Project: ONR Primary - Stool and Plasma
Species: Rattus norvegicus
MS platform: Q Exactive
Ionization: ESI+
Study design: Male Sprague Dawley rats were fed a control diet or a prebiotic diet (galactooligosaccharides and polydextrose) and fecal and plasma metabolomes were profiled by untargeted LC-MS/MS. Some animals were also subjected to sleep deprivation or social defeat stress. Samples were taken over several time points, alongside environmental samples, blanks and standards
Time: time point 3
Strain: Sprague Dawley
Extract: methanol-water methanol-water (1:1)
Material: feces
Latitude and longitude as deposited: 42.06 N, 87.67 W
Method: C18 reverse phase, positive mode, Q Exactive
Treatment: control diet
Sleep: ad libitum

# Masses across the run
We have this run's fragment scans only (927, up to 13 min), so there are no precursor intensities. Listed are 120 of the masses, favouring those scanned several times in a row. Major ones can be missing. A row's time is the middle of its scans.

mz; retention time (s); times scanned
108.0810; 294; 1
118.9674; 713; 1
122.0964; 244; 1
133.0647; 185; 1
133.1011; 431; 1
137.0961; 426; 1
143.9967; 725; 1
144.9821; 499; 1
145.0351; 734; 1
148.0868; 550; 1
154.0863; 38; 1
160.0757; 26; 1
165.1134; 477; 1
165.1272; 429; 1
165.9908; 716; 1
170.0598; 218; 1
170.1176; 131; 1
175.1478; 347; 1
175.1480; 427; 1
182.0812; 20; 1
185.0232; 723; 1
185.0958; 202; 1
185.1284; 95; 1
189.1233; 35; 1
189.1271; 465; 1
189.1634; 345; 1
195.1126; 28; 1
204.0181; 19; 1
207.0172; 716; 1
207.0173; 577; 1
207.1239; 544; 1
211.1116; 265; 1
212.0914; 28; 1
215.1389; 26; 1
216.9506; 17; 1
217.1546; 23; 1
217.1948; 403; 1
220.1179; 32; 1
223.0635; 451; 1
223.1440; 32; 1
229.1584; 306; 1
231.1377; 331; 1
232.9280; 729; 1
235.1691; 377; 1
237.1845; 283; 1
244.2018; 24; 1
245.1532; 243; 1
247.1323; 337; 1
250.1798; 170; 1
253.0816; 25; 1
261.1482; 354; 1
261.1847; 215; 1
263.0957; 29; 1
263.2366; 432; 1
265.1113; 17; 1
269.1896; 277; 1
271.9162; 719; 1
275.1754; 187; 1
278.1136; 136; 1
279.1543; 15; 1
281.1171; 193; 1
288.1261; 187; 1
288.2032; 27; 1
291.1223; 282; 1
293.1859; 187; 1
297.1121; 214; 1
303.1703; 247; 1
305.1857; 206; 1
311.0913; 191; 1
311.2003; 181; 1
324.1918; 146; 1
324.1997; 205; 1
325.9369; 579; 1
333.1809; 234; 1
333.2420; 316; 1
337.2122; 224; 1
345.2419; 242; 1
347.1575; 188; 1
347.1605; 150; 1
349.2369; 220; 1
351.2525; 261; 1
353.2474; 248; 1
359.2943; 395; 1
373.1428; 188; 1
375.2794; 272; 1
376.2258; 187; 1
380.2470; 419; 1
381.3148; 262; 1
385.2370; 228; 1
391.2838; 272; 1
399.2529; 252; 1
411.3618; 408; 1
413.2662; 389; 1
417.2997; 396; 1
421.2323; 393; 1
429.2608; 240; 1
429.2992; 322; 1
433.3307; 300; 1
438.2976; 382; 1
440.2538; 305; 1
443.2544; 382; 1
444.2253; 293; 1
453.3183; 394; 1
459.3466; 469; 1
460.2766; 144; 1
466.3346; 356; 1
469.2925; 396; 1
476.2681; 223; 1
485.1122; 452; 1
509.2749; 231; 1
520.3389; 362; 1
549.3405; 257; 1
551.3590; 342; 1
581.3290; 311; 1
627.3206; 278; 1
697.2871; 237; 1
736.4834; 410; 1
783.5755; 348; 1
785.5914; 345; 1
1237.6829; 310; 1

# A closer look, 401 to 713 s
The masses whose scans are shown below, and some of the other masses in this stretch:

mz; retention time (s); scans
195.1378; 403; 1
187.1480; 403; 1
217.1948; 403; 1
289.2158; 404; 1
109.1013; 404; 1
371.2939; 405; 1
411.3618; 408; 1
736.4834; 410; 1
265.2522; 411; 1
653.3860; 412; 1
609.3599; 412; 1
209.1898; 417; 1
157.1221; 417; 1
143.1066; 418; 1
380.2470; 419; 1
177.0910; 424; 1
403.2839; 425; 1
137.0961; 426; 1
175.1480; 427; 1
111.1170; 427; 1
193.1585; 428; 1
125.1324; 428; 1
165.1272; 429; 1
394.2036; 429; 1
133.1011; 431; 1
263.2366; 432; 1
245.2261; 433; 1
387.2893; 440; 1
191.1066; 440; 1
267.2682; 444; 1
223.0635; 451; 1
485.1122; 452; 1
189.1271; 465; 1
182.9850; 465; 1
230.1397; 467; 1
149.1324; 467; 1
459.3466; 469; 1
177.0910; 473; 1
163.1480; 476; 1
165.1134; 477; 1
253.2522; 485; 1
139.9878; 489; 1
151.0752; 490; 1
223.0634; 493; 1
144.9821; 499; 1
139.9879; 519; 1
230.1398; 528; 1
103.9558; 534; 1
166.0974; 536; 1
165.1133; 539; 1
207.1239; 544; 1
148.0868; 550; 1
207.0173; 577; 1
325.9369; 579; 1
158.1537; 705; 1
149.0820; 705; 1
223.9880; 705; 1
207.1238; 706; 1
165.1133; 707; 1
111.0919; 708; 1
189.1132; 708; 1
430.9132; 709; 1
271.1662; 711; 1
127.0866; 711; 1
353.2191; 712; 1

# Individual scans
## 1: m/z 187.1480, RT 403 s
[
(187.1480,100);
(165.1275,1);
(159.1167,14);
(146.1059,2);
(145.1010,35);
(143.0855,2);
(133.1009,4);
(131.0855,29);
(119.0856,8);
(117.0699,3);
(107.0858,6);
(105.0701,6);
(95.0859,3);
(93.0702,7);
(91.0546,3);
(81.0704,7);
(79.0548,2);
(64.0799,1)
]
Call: The ion is C14H19+.
Fragment ions: m/z 79.0548 C6H7+; m/z 81.0704 C6H9+; m/z 91.0546 C7H7+ (C7H12 lost); m/z 93.0702 C7H9+ (C7H10 lost); m/z 95.0859 C7H11+ (C7H8 lost); m/z 105.0701 C8H9+ (C6H10 lost); m/z 107.0858 C8H11+ (C6H8 lost); m/z 117.0699 C9H9+ (C5H10 lost); m/z 119.0856 C9H11+ (C5H8 lost); m/z 131.0855 C10H11+ (C4H8 lost); m/z 133.1009 C10H13+ (C4H6 lost); m/z 143.0855 C11H11+ (C3H8 lost); m/z 145.1010 C11H13+ (C3H6 lost); m/z 159.1167 C12H15+ (C2H4 lost); m/z 187.1480 C14H19+ precursor

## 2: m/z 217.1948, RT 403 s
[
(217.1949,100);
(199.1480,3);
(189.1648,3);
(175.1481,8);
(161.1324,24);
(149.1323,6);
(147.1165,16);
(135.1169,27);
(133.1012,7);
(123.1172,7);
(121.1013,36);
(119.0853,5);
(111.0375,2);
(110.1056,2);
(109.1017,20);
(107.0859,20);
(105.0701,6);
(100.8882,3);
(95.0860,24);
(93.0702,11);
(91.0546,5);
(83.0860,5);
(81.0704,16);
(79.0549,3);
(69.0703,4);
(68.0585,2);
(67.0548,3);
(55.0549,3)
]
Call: The ion is C16H25+.
Fragment ions: m/z 55.0549 C4H7+; m/z 67.0548 C5H7+; m/z 69.0703 C5H9+; m/z 79.0549 C6H7+; m/z 81.0704 C6H9+; m/z 83.0860 C6H11+; m/z 91.0546 C7H7+; m/z 93.0702 C7H9+; m/z 95.0860 C7H11+; m/z 105.0701 C8H9+; m/z 107.0859 C8H11+; m/z 109.1017 C8H13+; m/z 119.0853 C9H11+ (C7H14 lost); m/z 121.1013 C9H13+ (C7H12 lost); m/z 123.1172 C9H15+ (C7H10 lost); m/z 133.1012 C10H13+ (C6H12 lost); m/z 135.1169 C10H15+ (C6H10 lost); m/z 147.1165 C11H15+ (C5H10 lost); m/z 149.1323 C11H17+ (C5H8 lost); m/z 161.1324 C12H17+ (C4H8 lost); m/z 175.1481 C13H19+ (C3H6 lost); m/z 189.1648 C14H21+ (C2H4 lost); m/z 217.1949 C16H25+ precursor

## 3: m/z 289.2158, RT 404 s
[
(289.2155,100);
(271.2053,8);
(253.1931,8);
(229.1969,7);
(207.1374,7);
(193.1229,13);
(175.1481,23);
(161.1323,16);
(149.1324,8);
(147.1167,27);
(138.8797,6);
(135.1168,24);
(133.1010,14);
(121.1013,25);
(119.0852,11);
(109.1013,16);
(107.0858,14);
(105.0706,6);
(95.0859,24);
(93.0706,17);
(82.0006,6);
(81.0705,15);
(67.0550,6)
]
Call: The ion is C19H29O2+.
Fragment ions: m/z 67.0550 C5H7+; m/z 81.0705 C6H9+; m/z 93.0706 C7H9+; m/z 95.0859 C7H11+; m/z 105.0706 C8H9+; m/z 107.0858 C8H11+; m/z 109.1013 C8H13+; m/z 119.0852 C9H11+; m/z 121.1013 C9H13+; m/z 133.1010 C10H13+; m/z 135.1168 C10H15+; m/z 147.1167 C11H15+; m/z 149.1324 C11H17+; m/z 161.1323 C12H17+; m/z 175.1481 C13H19+; m/z 193.1229 C12H17O2+ (C7H12 lost); m/z 207.1374 C13H19O2+ (C6H10 lost); m/z 271.2053 C19H27O+ (H2O lost); m/z 289.2155 C19H29O2+ precursor

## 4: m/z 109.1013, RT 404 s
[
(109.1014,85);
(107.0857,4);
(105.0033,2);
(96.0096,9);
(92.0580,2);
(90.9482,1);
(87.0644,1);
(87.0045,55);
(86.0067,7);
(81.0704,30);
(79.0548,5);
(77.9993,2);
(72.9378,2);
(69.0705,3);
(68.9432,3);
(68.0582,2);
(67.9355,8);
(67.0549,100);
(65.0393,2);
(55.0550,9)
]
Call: The ion is C8H13+.
Fragment ions: m/z 55.0550 C4H7+ (C4H6 lost); m/z 67.0549 C5H7+ (C3H6 lost); m/z 79.0548 C6H7+ (C2H6 lost); m/z 81.0704 C6H9+ (C2H4 lost); m/z 109.1014 C8H13+ precursor

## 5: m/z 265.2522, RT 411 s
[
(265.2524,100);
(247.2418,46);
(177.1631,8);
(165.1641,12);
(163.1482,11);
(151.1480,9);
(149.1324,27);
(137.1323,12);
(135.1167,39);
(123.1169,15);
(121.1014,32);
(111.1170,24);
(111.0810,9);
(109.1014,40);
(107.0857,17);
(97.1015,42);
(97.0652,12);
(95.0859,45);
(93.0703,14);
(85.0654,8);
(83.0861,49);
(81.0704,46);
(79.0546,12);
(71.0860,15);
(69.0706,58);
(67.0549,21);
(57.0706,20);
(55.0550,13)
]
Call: C18H34O2, seen as [M+H-H2O]+: FA 18:1. Belongs to fatty acid.
Fragment ions: m/z 55.0550 C4H7+; m/z 57.0706 C4H9+; m/z 67.0549 C5H7+; m/z 69.0706 C5H9+; m/z 71.0860 C5H11+; m/z 79.0546 C6H7+; m/z 81.0704 C6H9+; m/z 83.0861 C6H11+; m/z 85.0654 C5H9O+; m/z 93.0703 C7H9+; m/z 95.0859 C7H11+; m/z 97.0652 C6H9O+; m/z 97.1015 C7H13+; m/z 107.0857 C8H11+; m/z 109.1014 C8H13+; m/z 111.0810 C7H11O+; m/z 111.1170 C8H15+; m/z 121.1014 C9H13+; m/z 123.1169 C9H15+; m/z 135.1167 C10H15+; m/z 137.1323 C10H17+; m/z 149.1324 C11H17+; m/z 151.1480 C11H19+; m/z 163.1482 C12H19+; m/z 165.1641 C12H21+; m/z 177.1631 C13H21+ (C5H12O lost); m/z 247.2418 C18H31+ (H2O lost); m/z 265.2524 C18H33O+ precursor

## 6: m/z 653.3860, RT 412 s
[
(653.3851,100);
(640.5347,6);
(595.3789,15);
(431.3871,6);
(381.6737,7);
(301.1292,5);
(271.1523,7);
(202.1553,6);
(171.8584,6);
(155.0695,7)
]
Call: The ion is C33H58NaO11+. Another ion of the same compound would help confirm this.

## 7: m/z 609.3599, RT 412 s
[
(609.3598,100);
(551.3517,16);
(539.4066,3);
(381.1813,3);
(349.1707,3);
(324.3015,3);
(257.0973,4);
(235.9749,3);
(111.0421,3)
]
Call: Ion formula probably C31H54NaO10+. A better scan would help confirm this.

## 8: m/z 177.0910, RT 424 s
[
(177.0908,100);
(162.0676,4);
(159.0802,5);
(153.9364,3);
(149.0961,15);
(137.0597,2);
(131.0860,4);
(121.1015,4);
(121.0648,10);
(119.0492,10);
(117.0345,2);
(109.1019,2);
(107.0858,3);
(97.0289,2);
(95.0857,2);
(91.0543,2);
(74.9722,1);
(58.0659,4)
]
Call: The ion is C11H13O2+.
Fragment ions: m/z 91.0543 C7H7+ (C4H6O2 lost); m/z 95.0857 C7H11+ (C4H2O2 lost); m/z 97.0289 C5H5O2+ (C6H8 lost); m/z 107.0858 C8H11+ (C3H2O2 lost); m/z 117.0345 C8H5O+ (C3H8O lost); m/z 119.0492 C8H7O+ (C3H6O lost); m/z 121.0648 C8H9O+ (C3H4O lost); m/z 121.1015 C9H13+ (C2O2 lost); m/z 131.0860 C10H11+ (CH2O2 lost); m/z 137.0597 C8H9O2+ (C3H4 lost); m/z 149.0961 C10H13O+ (CO lost); m/z 159.0802 C11H11O+ (H2O lost); m/z 162.0676 C10H10O2+•; m/z 177.0908 C11H13O2+ precursor

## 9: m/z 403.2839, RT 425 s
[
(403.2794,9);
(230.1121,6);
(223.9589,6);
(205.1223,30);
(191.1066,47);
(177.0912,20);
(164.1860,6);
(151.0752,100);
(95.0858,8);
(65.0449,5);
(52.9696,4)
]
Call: The ion is C25H39O4+.
Fragment ions: m/z 95.0858 C7H11+; m/z 151.0752 C9H11O2+; m/z 177.0912 C11H13O2+; m/z 191.1066 C12H15O2+; m/z 205.1223 C13H17O2+

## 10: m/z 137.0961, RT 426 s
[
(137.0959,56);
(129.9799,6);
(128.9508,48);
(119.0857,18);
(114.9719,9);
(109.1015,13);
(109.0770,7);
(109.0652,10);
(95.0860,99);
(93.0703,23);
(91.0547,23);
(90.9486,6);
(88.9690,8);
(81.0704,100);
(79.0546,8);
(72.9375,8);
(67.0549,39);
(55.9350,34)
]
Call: The ion is C9H13O+. Possibly formed in the source.
Fragment ions: m/z 67.0549 C5H7+ (C4H6O lost); m/z 79.0546 C6H7+ (C3H6O lost); m/z 81.0704 C6H9+ (C3H4O lost); m/z 91.0547 C7H7+ (C2H6O lost); m/z 93.0703 C7H9+ (C2H4O lost); m/z 95.0860 C7H11+ (C2H2O lost); m/z 109.0652 C7H9O+ (C2H4 lost); m/z 109.1015 C8H13+ (CO lost); m/z 119.0857 C9H11+ (H2O lost); m/z 137.0959 C9H13O+ precursor

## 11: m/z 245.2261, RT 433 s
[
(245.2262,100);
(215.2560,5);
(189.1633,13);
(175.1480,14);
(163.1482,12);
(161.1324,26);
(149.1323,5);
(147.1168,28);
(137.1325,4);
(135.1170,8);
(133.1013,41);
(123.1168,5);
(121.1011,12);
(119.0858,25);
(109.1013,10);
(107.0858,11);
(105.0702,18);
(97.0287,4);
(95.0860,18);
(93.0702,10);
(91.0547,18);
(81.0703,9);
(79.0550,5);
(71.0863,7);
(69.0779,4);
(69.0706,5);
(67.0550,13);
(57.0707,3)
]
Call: The ion is C18H29+.
Fragment ions: m/z 57.0707 C4H9+; m/z 67.0550 C5H7+; m/z 69.0706 C5H9+; m/z 71.0863 C5H11+; m/z 79.0550 C6H7+; m/z 81.0703 C6H9+; m/z 91.0547 C7H7+; m/z 93.0702 C7H9+; m/z 95.0860 C7H11+; m/z 105.0702 C8H9+; m/z 107.0858 C8H11+; m/z 109.1013 C8H13+; m/z 119.0858 C9H11+; m/z 121.1011 C9H13+; m/z 123.1168 C9H15+; m/z 133.1013 C10H13+; m/z 135.1170 C10H15+; m/z 137.1325 C10H17+; m/z 147.1168 C11H15+ (C7H14 lost); m/z 149.1323 C11H17+ (C7H12 lost); m/z 161.1324 C12H17+ (C6H12 lost); m/z 163.1482 C12H19+ (C6H10 lost); m/z 175.1480 C13H19+ (C5H10 lost); m/z 189.1633 C14H21+ (C4H8 lost); m/z 245.2262 C18H29+ precursor

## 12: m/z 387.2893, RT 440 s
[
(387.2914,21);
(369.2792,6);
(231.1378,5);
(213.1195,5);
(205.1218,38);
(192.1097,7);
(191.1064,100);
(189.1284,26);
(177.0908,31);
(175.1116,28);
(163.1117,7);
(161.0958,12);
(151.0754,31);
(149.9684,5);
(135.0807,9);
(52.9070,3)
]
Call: Ion formula probably C25H39O3+.
Structure candidates, most likely first: 11'-Carboxy-gamma-chromanol, Cc1c(O)cc2c(c1C)OC(C)(CCCC(C)CCCC(C)CCC(=O)O)CC2 as [M+H-H2O]+: 0.25; CC(=O)C(C)CCCC(C)=CCCC1(C)CCc2c(C)c(O)c(C)c(C)c2O1 as [M+H]+: 0.06; none of these: 0.69
Fragment ions: m/z 135.0807 C9H11O+; m/z 151.0754 C9H11O2+; m/z 161.0958 C11H13O+; m/z 163.1117 C11H15O+; m/z 175.1116 C12H15O+; m/z 177.0908 C11H13O2+; m/z 189.1284 C13H17O+; m/z 191.1064 C12H15O2+; m/z 205.1218 C13H17O2+; m/z 231.1378 C15H19O2+; m/z 369.2792 C25H37O2+ (H2O lost); m/z 387.2914 C25H39O3+ precursor

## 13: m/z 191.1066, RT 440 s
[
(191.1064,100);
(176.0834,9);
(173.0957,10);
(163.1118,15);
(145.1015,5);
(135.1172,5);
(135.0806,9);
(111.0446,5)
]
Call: The ion is C12H15O2+.
Fragment ions: m/z 111.0446 C6H7O2+ (C6H8 lost); m/z 135.0806 C9H11O+ (C3H4O lost); m/z 135.1172 C10H15+ (C2O2 lost); m/z 145.1015 C11H13+ (CH2O2 lost); m/z 163.1118 C11H15O+ (CO lost); m/z 173.0957 C12H13O+ (H2O lost); m/z 176.0834 C11H12O2+•; m/z 191.1064 C12H15O2+ precursor

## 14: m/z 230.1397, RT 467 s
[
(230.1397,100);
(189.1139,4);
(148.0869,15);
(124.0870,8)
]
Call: The ion is C12H16N5+.
Fragment ions: m/z 124.0870 C6H10N3+; m/z 148.0869 C8H10N3+ (C4H6N2 lost); m/z 189.1139 C10H13N4+ (C2H3N lost); m/z 230.1397 C12H16N5+ precursor

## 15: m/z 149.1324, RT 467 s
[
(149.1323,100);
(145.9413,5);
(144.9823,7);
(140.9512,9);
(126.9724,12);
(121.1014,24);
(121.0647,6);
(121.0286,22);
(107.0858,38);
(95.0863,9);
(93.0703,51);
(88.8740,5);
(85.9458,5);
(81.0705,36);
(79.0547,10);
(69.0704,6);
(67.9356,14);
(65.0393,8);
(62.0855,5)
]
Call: The ion is C11H17+.
Fragment ions: m/z 65.0393 C5H5+ (C6H12 lost); m/z 69.0704 C5H9+ (C6H8 lost); m/z 79.0547 C6H7+ (C5H10 lost); m/z 81.0705 C6H9+ (C5H8 lost); m/z 93.0703 C7H9+ (C4H8 lost); m/z 95.0863 C7H11+ (C4H6 lost); m/z 107.0858 C8H11+ (C3H6 lost); m/z 121.1014 C9H13+ (C2H4 lost); m/z 149.1323 C11H17+ precursor

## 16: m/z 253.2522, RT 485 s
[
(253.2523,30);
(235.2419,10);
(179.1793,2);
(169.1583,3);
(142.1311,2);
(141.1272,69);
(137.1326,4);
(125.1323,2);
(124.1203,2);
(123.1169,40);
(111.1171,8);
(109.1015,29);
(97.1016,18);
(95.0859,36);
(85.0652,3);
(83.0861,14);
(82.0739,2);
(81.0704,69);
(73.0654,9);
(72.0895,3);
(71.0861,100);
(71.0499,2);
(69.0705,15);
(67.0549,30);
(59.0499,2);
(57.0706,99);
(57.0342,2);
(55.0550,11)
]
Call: The ion is C17H33O+. Class: Fatty Acyls.
Fragment ions: m/z 55.0550 C4H7+; m/z 57.0706 C4H9+; m/z 67.0549 C5H7+; m/z 69.0705 C5H9+; m/z 71.0861 C5H11+; m/z 73.0654 C4H9O+; m/z 81.0704 C6H9+; m/z 83.0861 C6H11+; m/z 95.0859 C7H11+; m/z 97.1016 C7H13+; m/z 109.1015 C8H13+; m/z 111.1171 C8H15+; m/z 123.1169 C9H15+; m/z 137.1326 C10H17+; m/z 141.1272 C9H17O+; m/z 235.2419 C17H31+ (H2O lost); m/z 253.2523 C17H33O+ precursor

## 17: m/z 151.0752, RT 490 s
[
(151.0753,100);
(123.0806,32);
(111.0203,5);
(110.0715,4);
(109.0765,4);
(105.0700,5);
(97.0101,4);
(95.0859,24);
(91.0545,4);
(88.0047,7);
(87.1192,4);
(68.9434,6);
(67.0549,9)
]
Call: The ion is C9H11O2+.
Fragment ions: m/z 67.0549 C5H7+ (C4H4O2 lost); m/z 91.0545 C7H7+ (C2H4O2 lost); m/z 95.0859 C7H11+ (C2O2 lost); m/z 105.0700 C8H9+ (CH2O2 lost); m/z 123.0806 C8H11O+ (CO lost); m/z 151.0753 C9H11O2+ precursor

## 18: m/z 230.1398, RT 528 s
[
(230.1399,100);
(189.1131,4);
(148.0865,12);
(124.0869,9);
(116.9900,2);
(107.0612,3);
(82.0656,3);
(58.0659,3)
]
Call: The ion is C12H16N5+. Class: Diazines.
Fragment ions: m/z 58.0659 C3H8N+; m/z 82.0656 C5H8N+; m/z 107.0612 C6H7N2+; m/z 124.0869 C6H10N3+; m/z 148.0865 C8H10N3+ (C4H6N2 lost); m/z 189.1131 C10H13N4+ (C2H3N lost); m/z 230.1399 C12H16N5+ precursor

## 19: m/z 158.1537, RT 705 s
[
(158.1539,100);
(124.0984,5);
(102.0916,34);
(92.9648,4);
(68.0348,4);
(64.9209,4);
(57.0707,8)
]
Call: Likely formula C9H19NO ([M+H]+, ion C9H20NO+).
Structure candidates for C9H19NO [M+H]+, most likely first: N,N-dibutylformamide, CCCCN(C=O)CCCC: 0.25; N-tert-butyl-2,2-dimethylpropanamide, CC(C)(C)NC(=O)C(C)(C)C: 0.05; none of these: 0.70
Fragment ions: m/z 57.0707 C4H9+; m/z 102.0916 C5H12NO+ (C4H8 lost); m/z 158.1539 C9H20NO+ precursor

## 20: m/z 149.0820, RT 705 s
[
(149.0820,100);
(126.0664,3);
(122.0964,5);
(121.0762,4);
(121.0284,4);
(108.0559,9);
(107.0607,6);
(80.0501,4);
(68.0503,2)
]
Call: The ion is C7H9N4+.
Fragment ions: m/z 68.0503 C4H6N+ (C3H3N3 lost); m/z 80.0501 C5H6N+ (C2H3N3 lost); m/z 107.0607 C6H7N2+ (CH2N2 lost); m/z 108.0559 C5H6N3+ (C2H3N lost); m/z 149.0820 C7H9N4+ precursor

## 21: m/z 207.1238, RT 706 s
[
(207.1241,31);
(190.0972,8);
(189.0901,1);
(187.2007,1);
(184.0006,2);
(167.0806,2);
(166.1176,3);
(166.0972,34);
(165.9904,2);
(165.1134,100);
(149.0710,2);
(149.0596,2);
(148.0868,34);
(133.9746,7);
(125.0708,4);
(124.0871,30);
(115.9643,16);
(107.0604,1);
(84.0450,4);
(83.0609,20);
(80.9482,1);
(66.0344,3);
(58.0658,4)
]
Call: The ion is C10H15N4O+.
Fragment ions: m/z 58.0658 C3H8N+; m/z 83.0609 C4H7N2+; m/z 124.0871 C6H10N3+ (C4H5NO lost); m/z 125.0708 C6H9N2O+ (C4H6N2 lost); m/z 148.0868 C8H10N3+ (C2H5NO lost); m/z 165.1134 C8H13N4+ (C2H2O lost); m/z 166.0972 C8H12N3O+ (C2H3N lost); m/z 190.0972 C10H12N3O+ (NH3 lost); m/z 207.1241 C10H15N4O+ precursor

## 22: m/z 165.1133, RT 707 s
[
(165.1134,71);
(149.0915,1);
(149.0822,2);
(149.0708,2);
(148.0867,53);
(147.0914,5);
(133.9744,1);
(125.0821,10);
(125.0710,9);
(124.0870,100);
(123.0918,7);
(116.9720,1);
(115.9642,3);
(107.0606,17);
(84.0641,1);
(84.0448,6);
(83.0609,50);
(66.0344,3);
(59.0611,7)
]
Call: The ion is C8H13N4+.
Fragment ions: m/z 59.0611 C2H7N2+; m/z 83.0609 C4H7N2+ (C4H6N2 lost); m/z 107.0606 C6H7N2+ (C2H6N2 lost); m/z 123.0918 C7H11N2+ (CH2N2 lost); m/z 124.0870 C6H10N3+ (C2H3N lost); m/z 125.0821 C5H9N4+ (C3H4 lost); m/z 148.0867 C8H10N3+ (NH3 lost); m/z 165.1134 C8H13N4+ precursor

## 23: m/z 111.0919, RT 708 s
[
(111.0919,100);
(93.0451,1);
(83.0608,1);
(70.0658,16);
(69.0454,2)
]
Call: The ion is C6H11N2+.
Fragment ions: m/z 69.0454 C3H5N2+ (C3H6 lost); m/z 70.0658 C4H8N+ (C2H3N lost); m/z 83.0608 C4H7N2+ (C2H4 lost); m/z 111.0919 C6H11N2+ precursor

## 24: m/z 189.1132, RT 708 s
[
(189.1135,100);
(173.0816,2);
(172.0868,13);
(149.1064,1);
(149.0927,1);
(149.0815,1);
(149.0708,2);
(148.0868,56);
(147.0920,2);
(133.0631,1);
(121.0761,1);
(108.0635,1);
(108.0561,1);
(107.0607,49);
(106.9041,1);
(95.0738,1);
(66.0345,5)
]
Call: The ion is C10H13N4+.
Fragment ions: m/z 66.0345 C4H4N+; m/z 107.0607 C6H7N2+ (C4H6N2 lost); m/z 148.0868 C8H10N3+ (C2H3N lost); m/z 172.0868 C10H10N3+ (NH3 lost); m/z 189.1135 C10H13N4+ precursor

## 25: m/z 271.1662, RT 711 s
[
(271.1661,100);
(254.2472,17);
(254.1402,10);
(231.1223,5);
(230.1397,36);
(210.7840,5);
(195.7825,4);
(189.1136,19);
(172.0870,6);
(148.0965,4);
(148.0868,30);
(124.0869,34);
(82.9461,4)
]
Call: The ion is C14H19N6+. Another ion of the same compound would help confirm this.
Fragment ions: m/z 124.0869 C6H10N3+; m/z 148.0868 C8H10N3+; m/z 172.0870 C10H10N3+ (C4H9N3 lost); m/z 189.1136 C10H13N4+ (C4H6N2 lost); m/z 230.1397 C12H16N5+ (C2H3N lost); m/z 254.1402 C14H16N5+ (NH3 lost); m/z 271.1661 C14H19N6+ precursor

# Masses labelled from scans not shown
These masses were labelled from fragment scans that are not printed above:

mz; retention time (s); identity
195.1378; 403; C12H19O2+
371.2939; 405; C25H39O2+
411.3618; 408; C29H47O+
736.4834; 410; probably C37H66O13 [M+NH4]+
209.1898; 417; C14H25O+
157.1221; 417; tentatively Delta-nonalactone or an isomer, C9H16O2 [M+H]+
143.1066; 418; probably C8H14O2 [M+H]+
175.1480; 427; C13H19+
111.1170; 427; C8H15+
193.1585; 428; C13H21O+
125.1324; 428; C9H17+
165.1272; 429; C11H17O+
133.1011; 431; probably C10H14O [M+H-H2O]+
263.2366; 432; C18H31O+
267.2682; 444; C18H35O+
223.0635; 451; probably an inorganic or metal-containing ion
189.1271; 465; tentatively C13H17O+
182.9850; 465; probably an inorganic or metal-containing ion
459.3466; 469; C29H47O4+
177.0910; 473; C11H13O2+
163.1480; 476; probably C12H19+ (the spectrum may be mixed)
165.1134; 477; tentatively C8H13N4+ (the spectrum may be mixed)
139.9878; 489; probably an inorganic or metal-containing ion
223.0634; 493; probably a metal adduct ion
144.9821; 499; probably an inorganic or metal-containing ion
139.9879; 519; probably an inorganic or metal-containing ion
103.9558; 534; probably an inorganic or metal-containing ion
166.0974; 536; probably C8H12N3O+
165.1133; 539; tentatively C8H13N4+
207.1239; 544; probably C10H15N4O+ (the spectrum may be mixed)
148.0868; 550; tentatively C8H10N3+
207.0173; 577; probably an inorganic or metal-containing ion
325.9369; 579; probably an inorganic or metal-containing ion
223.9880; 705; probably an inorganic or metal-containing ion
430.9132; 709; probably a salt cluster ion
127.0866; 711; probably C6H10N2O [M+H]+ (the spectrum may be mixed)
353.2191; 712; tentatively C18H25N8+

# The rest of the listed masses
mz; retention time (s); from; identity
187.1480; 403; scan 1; C14H19+
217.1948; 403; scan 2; C16H25+
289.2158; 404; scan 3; C19H29O2+
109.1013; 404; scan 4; C8H13+
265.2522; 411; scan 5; putatively FA 18:1, C18H34O2 [M+H-H2O]+
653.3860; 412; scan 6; probably C33H58NaO11+
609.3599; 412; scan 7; tentatively C31H54NaO10+
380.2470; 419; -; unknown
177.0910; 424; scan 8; C11H13O2+
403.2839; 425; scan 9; C25H39O4+
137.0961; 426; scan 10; C9H13O+
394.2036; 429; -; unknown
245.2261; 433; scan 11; C18H29+
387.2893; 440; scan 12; tentatively C25H39O3+
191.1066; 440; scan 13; C12H15O2+
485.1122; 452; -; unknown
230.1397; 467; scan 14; C12H16N5+
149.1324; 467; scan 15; C11H17+
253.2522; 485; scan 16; C17H33O+
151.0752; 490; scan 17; C9H11O2+
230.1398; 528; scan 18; C12H16N5+
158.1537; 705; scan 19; probably C9H19NO [M+H]+
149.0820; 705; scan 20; C7H9N4+
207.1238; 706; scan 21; C10H15N4O+
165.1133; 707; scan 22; C8H13N4+
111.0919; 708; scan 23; C6H11N2+
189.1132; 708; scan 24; C10H13N4+
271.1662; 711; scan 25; probably C14H19N6+